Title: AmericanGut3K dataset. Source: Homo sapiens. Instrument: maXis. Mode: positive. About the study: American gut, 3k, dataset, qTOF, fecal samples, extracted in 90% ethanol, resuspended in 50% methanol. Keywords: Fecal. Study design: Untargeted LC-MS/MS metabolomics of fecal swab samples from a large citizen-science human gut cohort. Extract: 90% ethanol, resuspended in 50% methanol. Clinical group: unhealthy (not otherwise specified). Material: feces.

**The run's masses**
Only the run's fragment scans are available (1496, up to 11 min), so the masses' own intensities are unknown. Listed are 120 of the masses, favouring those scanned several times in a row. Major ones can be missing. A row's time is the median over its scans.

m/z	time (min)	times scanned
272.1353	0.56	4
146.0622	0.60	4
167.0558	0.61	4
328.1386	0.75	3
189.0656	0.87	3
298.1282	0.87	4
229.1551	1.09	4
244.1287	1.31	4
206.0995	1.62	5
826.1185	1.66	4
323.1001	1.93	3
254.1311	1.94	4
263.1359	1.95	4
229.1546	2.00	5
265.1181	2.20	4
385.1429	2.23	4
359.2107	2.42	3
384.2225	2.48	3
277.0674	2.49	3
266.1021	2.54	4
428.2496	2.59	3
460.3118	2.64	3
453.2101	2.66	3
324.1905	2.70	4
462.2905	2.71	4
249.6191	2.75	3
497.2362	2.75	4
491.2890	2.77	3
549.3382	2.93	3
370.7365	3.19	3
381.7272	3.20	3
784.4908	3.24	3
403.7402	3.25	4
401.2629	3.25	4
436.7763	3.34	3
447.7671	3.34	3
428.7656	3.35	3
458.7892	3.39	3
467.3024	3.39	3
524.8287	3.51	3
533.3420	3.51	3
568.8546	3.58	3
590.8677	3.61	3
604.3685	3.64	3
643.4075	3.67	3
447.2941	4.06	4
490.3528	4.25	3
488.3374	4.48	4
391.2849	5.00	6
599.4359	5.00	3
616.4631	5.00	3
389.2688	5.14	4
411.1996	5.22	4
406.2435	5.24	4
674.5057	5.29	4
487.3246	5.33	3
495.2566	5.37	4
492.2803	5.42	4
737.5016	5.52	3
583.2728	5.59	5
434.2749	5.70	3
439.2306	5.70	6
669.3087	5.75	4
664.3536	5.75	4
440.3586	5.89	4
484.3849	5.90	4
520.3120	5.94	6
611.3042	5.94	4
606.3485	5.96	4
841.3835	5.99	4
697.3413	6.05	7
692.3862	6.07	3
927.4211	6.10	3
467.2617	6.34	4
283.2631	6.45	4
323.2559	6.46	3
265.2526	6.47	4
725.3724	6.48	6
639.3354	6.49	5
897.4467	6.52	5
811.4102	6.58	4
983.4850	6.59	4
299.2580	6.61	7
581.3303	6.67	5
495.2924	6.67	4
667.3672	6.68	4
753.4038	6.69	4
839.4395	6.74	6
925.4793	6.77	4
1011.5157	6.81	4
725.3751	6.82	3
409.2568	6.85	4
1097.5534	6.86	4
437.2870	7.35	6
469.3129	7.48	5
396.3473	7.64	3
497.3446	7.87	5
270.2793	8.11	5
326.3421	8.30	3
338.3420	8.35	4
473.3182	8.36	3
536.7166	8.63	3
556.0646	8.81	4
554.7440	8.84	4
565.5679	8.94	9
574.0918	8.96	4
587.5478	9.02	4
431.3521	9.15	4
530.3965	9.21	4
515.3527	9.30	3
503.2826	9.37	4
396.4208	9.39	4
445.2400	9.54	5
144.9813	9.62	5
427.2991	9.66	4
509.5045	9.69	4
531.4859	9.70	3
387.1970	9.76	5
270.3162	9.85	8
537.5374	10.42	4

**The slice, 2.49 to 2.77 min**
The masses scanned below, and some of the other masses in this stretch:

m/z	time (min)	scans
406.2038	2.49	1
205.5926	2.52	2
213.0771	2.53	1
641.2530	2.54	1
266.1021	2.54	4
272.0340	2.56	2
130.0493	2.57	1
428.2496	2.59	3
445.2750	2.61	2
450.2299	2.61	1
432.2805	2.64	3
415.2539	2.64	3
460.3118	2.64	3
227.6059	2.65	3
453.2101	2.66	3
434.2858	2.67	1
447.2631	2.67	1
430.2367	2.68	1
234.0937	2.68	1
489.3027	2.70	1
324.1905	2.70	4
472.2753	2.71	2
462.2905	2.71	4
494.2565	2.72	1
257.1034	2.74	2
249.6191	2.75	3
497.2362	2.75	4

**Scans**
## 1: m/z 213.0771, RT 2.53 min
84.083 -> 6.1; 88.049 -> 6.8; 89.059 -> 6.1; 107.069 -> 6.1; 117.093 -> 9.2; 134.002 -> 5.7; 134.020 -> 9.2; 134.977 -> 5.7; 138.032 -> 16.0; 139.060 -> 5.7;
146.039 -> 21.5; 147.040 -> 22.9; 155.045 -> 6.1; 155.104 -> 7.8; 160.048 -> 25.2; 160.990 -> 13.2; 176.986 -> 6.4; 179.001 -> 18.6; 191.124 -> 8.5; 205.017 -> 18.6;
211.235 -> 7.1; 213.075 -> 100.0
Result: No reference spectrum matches. No confident formula. Small ions: 107.069 C4H11O3+, 89.059 C4H9O2+. Commonly read as 89.059 (polyethylene glycol unit), though other structures fit.

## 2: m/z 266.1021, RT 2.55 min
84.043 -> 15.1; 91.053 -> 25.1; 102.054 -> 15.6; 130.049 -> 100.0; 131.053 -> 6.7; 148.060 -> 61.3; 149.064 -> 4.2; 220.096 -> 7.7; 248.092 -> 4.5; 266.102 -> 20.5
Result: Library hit: N-Phenylacetylglutamic acid; C13H15NO5; [M+H]+; O=C(O)CCC(NC(=O)Cc1ccccc1)C(=O)O.
Fragment ions: m/z 84.043 C4H6NO+ | m/z 91.053 C7H7+ benzyl/tropylium | m/z 102.054 C4H8NO2+ | m/z 130.049 C5H8NO3+ | m/z 148.060 C5H10NO4+ from *NC(CCC(=O)O)C(=O)O | m/z 220.096 C12H14NO3+ (loss of CH2O2) | m/z 266.102 precursor

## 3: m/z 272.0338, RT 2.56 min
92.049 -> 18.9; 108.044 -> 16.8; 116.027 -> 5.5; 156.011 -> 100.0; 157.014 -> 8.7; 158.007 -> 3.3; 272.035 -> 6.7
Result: Tentatively sulfamethizole, Cc1nnc(NS(=O)(=O)c2ccc(N)cc2)s1 or a related isomer (C9H10N4O2S2, [M+H]+). What was isolated is the M+1 isotope of that ion.

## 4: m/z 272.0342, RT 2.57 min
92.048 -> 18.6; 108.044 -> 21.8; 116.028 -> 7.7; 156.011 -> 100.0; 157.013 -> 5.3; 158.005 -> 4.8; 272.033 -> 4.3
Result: Tentatively sulfamethizole, Cc1nnc(NS(=O)(=O)c2ccc(N)cc2)s1 or a related isomer (C9H10N4O2S2, [M+H]+). What was isolated is the M+1 isotope of that ion.

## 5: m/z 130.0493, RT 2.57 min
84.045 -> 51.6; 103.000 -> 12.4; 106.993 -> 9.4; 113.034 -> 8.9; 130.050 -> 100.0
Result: Likely formula C5H7NO3 ([M+H]+, ion C5H8NO3+).
Structure candidates for C5H7NO3 [M+H]+, most likely first: Pyroglutamic acid, O=C1CCC(C(=O)O)N1, p=22% | none of these, p=78%
Fragment ions: m/z 84.045 C4H6NO+ (loss of CH2O2) | m/z 130.050 precursor

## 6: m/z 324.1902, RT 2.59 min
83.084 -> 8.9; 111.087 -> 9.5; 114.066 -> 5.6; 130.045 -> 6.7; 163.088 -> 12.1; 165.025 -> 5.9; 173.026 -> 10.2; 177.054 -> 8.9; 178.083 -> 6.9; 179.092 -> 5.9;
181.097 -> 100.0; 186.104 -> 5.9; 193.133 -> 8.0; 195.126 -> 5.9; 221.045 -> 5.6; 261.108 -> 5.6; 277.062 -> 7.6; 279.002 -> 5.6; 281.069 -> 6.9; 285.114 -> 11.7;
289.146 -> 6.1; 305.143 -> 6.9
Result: Ion formula probably C16H26N3O4+. A better scan would help confirm this.
Fragment ions: m/z 114.066 C4H8N3O+ | m/z 177.054 C10H9O3+ | m/z 181.097 C9H13N2O2+ | m/z 193.133 C11H17N2O+

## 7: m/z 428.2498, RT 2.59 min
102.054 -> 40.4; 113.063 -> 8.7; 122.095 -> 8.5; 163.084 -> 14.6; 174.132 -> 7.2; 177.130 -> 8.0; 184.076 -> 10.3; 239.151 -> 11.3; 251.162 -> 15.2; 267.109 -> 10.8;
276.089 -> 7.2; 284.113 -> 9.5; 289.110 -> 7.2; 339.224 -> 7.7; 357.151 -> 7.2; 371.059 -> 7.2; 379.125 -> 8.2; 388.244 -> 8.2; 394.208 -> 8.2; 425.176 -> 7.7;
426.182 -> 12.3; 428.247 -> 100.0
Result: Likely formula C19H33N5O6 ([M+H]+, ion C19H34N5O6+). A better scan would help confirm this.
Fragment ions: m/z 102.054 C4H8NO2+ | m/z 163.084 C7H9N5+• | m/z 184.076 C12H10NO+ | m/z 251.162 C15H23O3+ | m/z 284.113 C13H18NO6+ | m/z 339.224 C13H31N4O6+ (loss of C6H3N) | m/z 388.244 C18H34N3O6+ (loss of CN2) | m/z 394.208 C18H28N5O5+ | m/z 428.247 precursor

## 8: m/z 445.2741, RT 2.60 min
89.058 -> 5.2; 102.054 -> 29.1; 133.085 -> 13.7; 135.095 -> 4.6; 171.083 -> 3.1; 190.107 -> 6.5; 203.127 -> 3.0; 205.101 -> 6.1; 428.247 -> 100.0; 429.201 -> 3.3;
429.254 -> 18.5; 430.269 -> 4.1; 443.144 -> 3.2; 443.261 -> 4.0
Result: Comes out with scan 7, and together they fit one molecule, C19H33N5O6, as [M+H]+ there and [M+NH4]+ here. From this scan alone: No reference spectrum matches. No confident formula. Precursor loses NH3 to 428.247. Small ions: 102.054 C4H8NO2+.

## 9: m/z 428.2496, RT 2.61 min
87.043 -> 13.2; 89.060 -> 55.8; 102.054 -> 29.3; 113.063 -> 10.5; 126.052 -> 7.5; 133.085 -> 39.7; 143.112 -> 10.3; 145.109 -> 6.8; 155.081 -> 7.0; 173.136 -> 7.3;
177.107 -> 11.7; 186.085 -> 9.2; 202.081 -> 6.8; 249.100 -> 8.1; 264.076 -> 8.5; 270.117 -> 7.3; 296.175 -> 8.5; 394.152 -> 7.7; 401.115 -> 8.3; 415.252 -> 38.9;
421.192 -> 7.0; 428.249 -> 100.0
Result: Ion formula probably C18H38NO10+. A better scan would help confirm this.

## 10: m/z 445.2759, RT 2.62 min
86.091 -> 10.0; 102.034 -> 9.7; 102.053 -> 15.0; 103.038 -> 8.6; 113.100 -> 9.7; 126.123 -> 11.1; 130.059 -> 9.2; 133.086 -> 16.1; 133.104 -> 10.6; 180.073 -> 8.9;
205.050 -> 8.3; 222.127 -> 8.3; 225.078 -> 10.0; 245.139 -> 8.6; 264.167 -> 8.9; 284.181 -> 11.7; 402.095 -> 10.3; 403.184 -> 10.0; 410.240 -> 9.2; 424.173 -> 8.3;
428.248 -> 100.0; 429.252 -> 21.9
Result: Comes out with scan 7, and together they fit one molecule, C19H33N5O6, as [M+H]+ there and [M+NH4]+ here. Going by this scan only: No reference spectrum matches. No confident formula. Precursor loses NH3 to 428.248. Small ions: 133.086 C6H13O3+, 103.038 C4H7O3+, 102.034 C7H4N+. Commonly read as 133.086 (polyethylene glycol unit), though other structures fit.

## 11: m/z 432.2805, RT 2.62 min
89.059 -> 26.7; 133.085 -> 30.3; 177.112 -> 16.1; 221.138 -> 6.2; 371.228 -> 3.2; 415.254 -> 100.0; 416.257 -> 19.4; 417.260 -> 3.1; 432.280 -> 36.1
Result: Likely Nonaethylene glycol, OCCOCCOCCOCCOCCOCCOCCOCCOCCO (C18H38O10, [M+NH4]+). Class: Organooxygen compounds.
Structure candidates for C18H38O10 [M+NH4]+, most likely first: Nonaethylene glycol, OCCOCCOCCOCCOCCOCCOCCOCCOCCO, p=87% | none of these, p=13%
Fragment ions: m/z 89.059 C4H9O2+ from *CCOCCO | m/z 133.085 C6H13O3+ from *CCOCCOCCO | m/z 177.112 C8H17O4+ from *CCOCCOCCOCCO | m/z 221.138 C10H21O5+ from *CCOCCOCCOCCOCCO | m/z 415.254 C18H39O10+ (loss of NH3) | m/z 432.280 precursor

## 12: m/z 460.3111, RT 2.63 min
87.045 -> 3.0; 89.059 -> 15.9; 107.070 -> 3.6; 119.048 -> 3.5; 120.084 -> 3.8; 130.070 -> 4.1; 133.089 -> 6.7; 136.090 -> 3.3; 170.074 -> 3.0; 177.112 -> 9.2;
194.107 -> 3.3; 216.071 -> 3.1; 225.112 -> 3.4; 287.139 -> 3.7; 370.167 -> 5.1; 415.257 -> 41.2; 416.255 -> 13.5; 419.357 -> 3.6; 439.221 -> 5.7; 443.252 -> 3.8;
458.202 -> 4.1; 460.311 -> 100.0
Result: Ion formula probably C20H46NO10+. A better scan would help confirm this.

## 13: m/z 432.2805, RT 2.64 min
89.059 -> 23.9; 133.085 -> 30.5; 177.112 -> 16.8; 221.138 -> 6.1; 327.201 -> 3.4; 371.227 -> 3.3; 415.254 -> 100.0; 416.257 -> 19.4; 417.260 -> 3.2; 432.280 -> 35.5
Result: Likely Nonaethylene glycol, OCCOCCOCCOCCOCCOCCOCCOCCOCCO (C18H38O10, [M+NH4]+).
Structure candidates for C18H38O10 [M+NH4]+, most likely first: Nonaethylene glycol, OCCOCCOCCOCCOCCOCCOCCOCCOCCO, p=87% | none of these, p=13%
Fragment ions: m/z 89.059 C4H9O2+ from *CCOCCO | m/z 133.085 C6H13O3+ from *CCOCCOCCO | m/z 177.112 C8H17O4+ from *CCOCCOCCOCCO | m/z 221.138 C10H21O5+ from *CCOCCOCCOCCOCCO | m/z 415.254 C18H39O10+ (loss of NH3) | m/z 432.280 precursor

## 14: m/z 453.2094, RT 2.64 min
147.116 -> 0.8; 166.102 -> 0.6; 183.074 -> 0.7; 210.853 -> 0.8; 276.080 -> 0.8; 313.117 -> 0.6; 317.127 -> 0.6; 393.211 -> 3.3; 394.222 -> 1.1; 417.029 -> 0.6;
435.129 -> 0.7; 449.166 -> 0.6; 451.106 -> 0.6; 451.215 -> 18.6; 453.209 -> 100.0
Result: Appears at about the same time as scan 11, and together they fit one molecule, C18H38O10, as [M+NH4]+ there and [M+K]+ here. So this ion is probably C18H38KO10+.

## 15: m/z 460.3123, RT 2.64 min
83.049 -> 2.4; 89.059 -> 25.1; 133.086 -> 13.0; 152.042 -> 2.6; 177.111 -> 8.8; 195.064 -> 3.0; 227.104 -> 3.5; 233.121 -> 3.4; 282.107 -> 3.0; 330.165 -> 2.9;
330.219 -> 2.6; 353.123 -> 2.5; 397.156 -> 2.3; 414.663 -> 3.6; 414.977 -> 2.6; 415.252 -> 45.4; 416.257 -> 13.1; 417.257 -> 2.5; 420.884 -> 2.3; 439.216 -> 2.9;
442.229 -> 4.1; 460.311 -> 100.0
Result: Likely formula C20H42O10 ([M+NH4]+, ion C20H46NO10+). A better scan would help confirm this.
Structure candidates for C20H42O10 [M+NH4]+, most likely first: PEG-10EO, CCOCCOCCOCCOCCOCCOCCOCCOCCOCCO, p=39% | none of these, p=61%
Fragment ions: m/z 83.049 C5H7O+ | m/z 89.059 C4H9O2+ | m/z 133.086 C6H13O3+ | m/z 177.111 C8H17O4+ | m/z 195.064 C10H11O4+ | m/z 227.104 C15H15O2+ | m/z 415.252 C18H39O10+ (loss of C2H7N) | m/z 460.311 precursor

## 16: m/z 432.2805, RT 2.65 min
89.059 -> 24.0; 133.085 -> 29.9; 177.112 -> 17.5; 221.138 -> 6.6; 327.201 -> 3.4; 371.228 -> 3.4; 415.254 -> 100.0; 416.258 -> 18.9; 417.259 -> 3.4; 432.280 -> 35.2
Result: Likely Nonaethylene glycol, OCCOCCOCCOCCOCCOCCOCCOCCOCCO (C18H38O10, [M+NH4]+).
Structure candidates for C18H38O10 [M+NH4]+, most likely first: Nonaethylene glycol, OCCOCCOCCOCCOCCOCCOCCOCCOCCO, p=87% | none of these, p=13%
Fragment ions: m/z 89.059 C4H9O2+ from *CCOCCO | m/z 133.085 C6H13O3+ from *CCOCCOCCO | m/z 177.112 C8H17O4+ from *CCOCCOCCOCCO | m/z 221.138 C10H21O5+ from *CCOCCOCCOCCOCCO | m/z 415.254 C18H39O10+ (loss of NH3) | m/z 432.280 precursor

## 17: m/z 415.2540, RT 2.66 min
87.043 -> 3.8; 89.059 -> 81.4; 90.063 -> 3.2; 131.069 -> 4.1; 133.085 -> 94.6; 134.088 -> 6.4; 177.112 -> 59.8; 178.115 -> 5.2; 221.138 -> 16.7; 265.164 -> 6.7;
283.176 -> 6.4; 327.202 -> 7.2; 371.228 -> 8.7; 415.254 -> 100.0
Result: Comes out with scan 11, and together they fit one molecule, C18H38O10, as [M+NH4]+ there and [M+H]+ here. Neutral formula C18H38O10 ([M+H]+); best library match Nonaethylene glycol, SMILES OCCOCCOCCOCCOCCOCCOCCOCCOCCO.
Fragment ions: m/z 87.043 C4H7O2+ | m/z 89.059 C4H9O2+ from *CCOCCO | m/z 131.069 C6H11O3+ | m/z 133.085 C6H13O3+ from *CCOCCOCCO | m/z 177.112 C8H17O4+ from *CCOCCOCCOCCO | m/z 221.138 C10H21O5+ from *CCOCCOCCOCCOCCO | m/z 265.164 C12H25O6+ from *CCOCCOCCOCCOCCOCCO | m/z 283.176 C12H27O7+ from *OCCOCCOCCOCCOCCOCCO | m/z 327.202 C14H31O8+ from *OCCOCCOCCOCCOCCOCCOCCO | m/z 371.228 C16H35O9+ (loss of C2H4O) | m/z 415.254 precursor

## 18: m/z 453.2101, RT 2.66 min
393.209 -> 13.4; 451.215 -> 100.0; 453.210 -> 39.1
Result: Elutes with scan 11, and the two masses fit one molecule, C18H38O10, as [M+NH4]+ there and [M+K]+ here. So this ion is probably C18H38KO10+.

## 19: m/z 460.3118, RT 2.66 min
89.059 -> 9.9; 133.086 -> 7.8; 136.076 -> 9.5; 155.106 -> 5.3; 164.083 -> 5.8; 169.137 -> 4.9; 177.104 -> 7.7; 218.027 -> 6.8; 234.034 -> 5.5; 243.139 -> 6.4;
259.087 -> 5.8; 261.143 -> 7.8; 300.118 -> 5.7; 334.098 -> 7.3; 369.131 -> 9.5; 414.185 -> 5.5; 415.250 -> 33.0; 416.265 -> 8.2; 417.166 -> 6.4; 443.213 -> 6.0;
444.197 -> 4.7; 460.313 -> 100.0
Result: Ion formula probably C20H46NO10+. A better scan would help confirm this.

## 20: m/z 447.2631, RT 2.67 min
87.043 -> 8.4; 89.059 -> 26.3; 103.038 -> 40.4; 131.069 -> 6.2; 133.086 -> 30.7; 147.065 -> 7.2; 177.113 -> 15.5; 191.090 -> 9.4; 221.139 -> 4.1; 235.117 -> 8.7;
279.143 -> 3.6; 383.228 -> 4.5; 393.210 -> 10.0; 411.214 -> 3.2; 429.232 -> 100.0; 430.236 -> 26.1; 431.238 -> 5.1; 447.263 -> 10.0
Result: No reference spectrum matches. No confident formula. Small ions: 133.086 C6H13O3+, 103.038 C4H7O3+, 89.059 C4H9O2+. Commonly read as 133.086 (polyethylene glycol unit), 89.059 (polyethylene glycol unit), though other structures fit.

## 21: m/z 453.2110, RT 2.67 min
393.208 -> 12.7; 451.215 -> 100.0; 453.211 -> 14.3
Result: Comes out with scan 11, and the two masses fit one molecule, C18H38O10, as [M+NH4]+ there and [M+K]+ here. So this ion is probably C18H38KO10+.

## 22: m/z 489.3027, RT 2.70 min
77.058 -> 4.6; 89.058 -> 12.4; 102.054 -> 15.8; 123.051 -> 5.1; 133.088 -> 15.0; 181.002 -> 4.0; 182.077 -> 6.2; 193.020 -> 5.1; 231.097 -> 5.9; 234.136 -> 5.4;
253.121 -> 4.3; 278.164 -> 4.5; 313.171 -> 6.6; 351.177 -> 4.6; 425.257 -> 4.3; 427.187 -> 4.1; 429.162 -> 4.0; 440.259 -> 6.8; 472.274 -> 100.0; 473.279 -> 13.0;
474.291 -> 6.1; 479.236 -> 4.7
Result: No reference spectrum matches. No confident formula. Precursor loses NH3 to 472.274. Small ions: 102.054 C4H8NO2+, 89.058 C4H9O2+.

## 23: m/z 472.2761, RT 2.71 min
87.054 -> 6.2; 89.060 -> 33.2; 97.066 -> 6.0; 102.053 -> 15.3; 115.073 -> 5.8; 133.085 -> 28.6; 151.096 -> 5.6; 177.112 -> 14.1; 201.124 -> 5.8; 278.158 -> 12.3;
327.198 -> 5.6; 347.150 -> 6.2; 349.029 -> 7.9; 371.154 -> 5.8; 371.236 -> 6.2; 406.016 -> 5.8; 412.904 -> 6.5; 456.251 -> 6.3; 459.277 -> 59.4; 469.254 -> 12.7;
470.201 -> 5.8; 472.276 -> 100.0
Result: Ion formula probably C20H42NO11+. A better scan would help confirm this.

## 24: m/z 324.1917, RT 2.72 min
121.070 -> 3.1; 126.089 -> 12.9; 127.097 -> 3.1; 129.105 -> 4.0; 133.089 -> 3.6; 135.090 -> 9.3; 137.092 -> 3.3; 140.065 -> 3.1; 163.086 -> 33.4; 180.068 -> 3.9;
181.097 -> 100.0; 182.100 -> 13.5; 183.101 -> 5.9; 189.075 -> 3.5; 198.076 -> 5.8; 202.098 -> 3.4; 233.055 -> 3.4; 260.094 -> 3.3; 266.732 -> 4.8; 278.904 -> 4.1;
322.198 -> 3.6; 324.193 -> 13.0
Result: The ion is C16H26N3O4+. A better scan would help confirm this.
Fragment ions: m/z 135.090 C8H11N2+ | m/z 163.086 C9H11N2O+ | m/z 181.097 C9H13N2O2+ | m/z 198.076 C9H12NO4+ | m/z 324.193 precursor

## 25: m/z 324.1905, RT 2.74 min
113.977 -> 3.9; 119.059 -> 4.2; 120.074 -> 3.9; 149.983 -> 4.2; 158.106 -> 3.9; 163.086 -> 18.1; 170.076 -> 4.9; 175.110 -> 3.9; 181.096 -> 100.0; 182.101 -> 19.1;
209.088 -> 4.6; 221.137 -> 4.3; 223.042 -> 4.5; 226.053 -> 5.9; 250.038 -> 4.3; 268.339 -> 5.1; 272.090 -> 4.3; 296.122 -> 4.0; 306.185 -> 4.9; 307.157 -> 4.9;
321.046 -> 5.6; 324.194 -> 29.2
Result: Ion formula probably C16H26N3O4+. A better scan would help confirm this.
Fragment ions: m/z 119.059 C7H7N2+ | m/z 163.086 C9H11N2O+ | m/z 181.096 C9H13N2O2+ | m/z 324.194 precursor

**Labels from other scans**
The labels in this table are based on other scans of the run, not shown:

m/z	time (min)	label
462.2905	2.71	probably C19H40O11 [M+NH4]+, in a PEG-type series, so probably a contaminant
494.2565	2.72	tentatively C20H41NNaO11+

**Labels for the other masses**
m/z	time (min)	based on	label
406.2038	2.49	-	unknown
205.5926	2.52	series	probably an ethoxylated polymer, one of a series with steps of C2H4O
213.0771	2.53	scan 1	unknown
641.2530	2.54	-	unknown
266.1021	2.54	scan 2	putatively N-Phenylacetylglutamic acid, C13H15NO5 [M+H]+
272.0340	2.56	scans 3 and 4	perhaps an isotope peak of C9H11N4O2S2+
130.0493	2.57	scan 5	probably C5H7NO3 [M+H]+
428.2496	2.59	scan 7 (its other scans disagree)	probably C19H33N5O6 [M+H]+
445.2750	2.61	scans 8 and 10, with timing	probably [M+NH4]+ of the molecule that gives 428.2496 (C19H33N5O6)
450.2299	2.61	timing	probably [M+Na]+ of the molecule that gives 428.2496 (C19H33N5O6)
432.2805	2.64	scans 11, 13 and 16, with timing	probably [M+NH4]+ of the molecule that gives 415.2539 (putatively Nonaethylene glycol), usually a lab contaminant
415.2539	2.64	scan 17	putatively Nonaethylene glycol, C18H38O10 [M+H]+, usually a lab contaminant
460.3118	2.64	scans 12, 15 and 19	probably C20H42O10 [M+NH4]+
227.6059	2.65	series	probably an ethoxylated polymer, one of a series with steps of C2H4O
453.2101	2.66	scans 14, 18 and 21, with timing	probably [M+K]+ of the molecule that gives 415.2539 (putatively Nonaethylene glycol), usually a lab contaminant
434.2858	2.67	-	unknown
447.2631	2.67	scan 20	unknown
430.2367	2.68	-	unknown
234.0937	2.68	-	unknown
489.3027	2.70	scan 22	unknown
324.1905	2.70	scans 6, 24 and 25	tentatively C16H26N3O4+
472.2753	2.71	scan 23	tentatively C20H42NO11+
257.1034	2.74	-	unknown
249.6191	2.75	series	probably an ethoxylated polymer, one of a series with steps of C2H4O
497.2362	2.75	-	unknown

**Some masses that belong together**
- At 2.59 min, 3 masses probably come from one molecule, C19H33N5O6: 428.2496 [M+H]+, 450.2299 [M+Na]+ and 445.2750 [M+NH4]+.
- At 2.64 min, 3 masses probably come from one molecule, putatively Nonaethylene glycol (C18H38O10), usually a lab contaminant: 415.2539 [M+H]+, 432.2805 [M+NH4]+ and 453.2101 [M+K]+.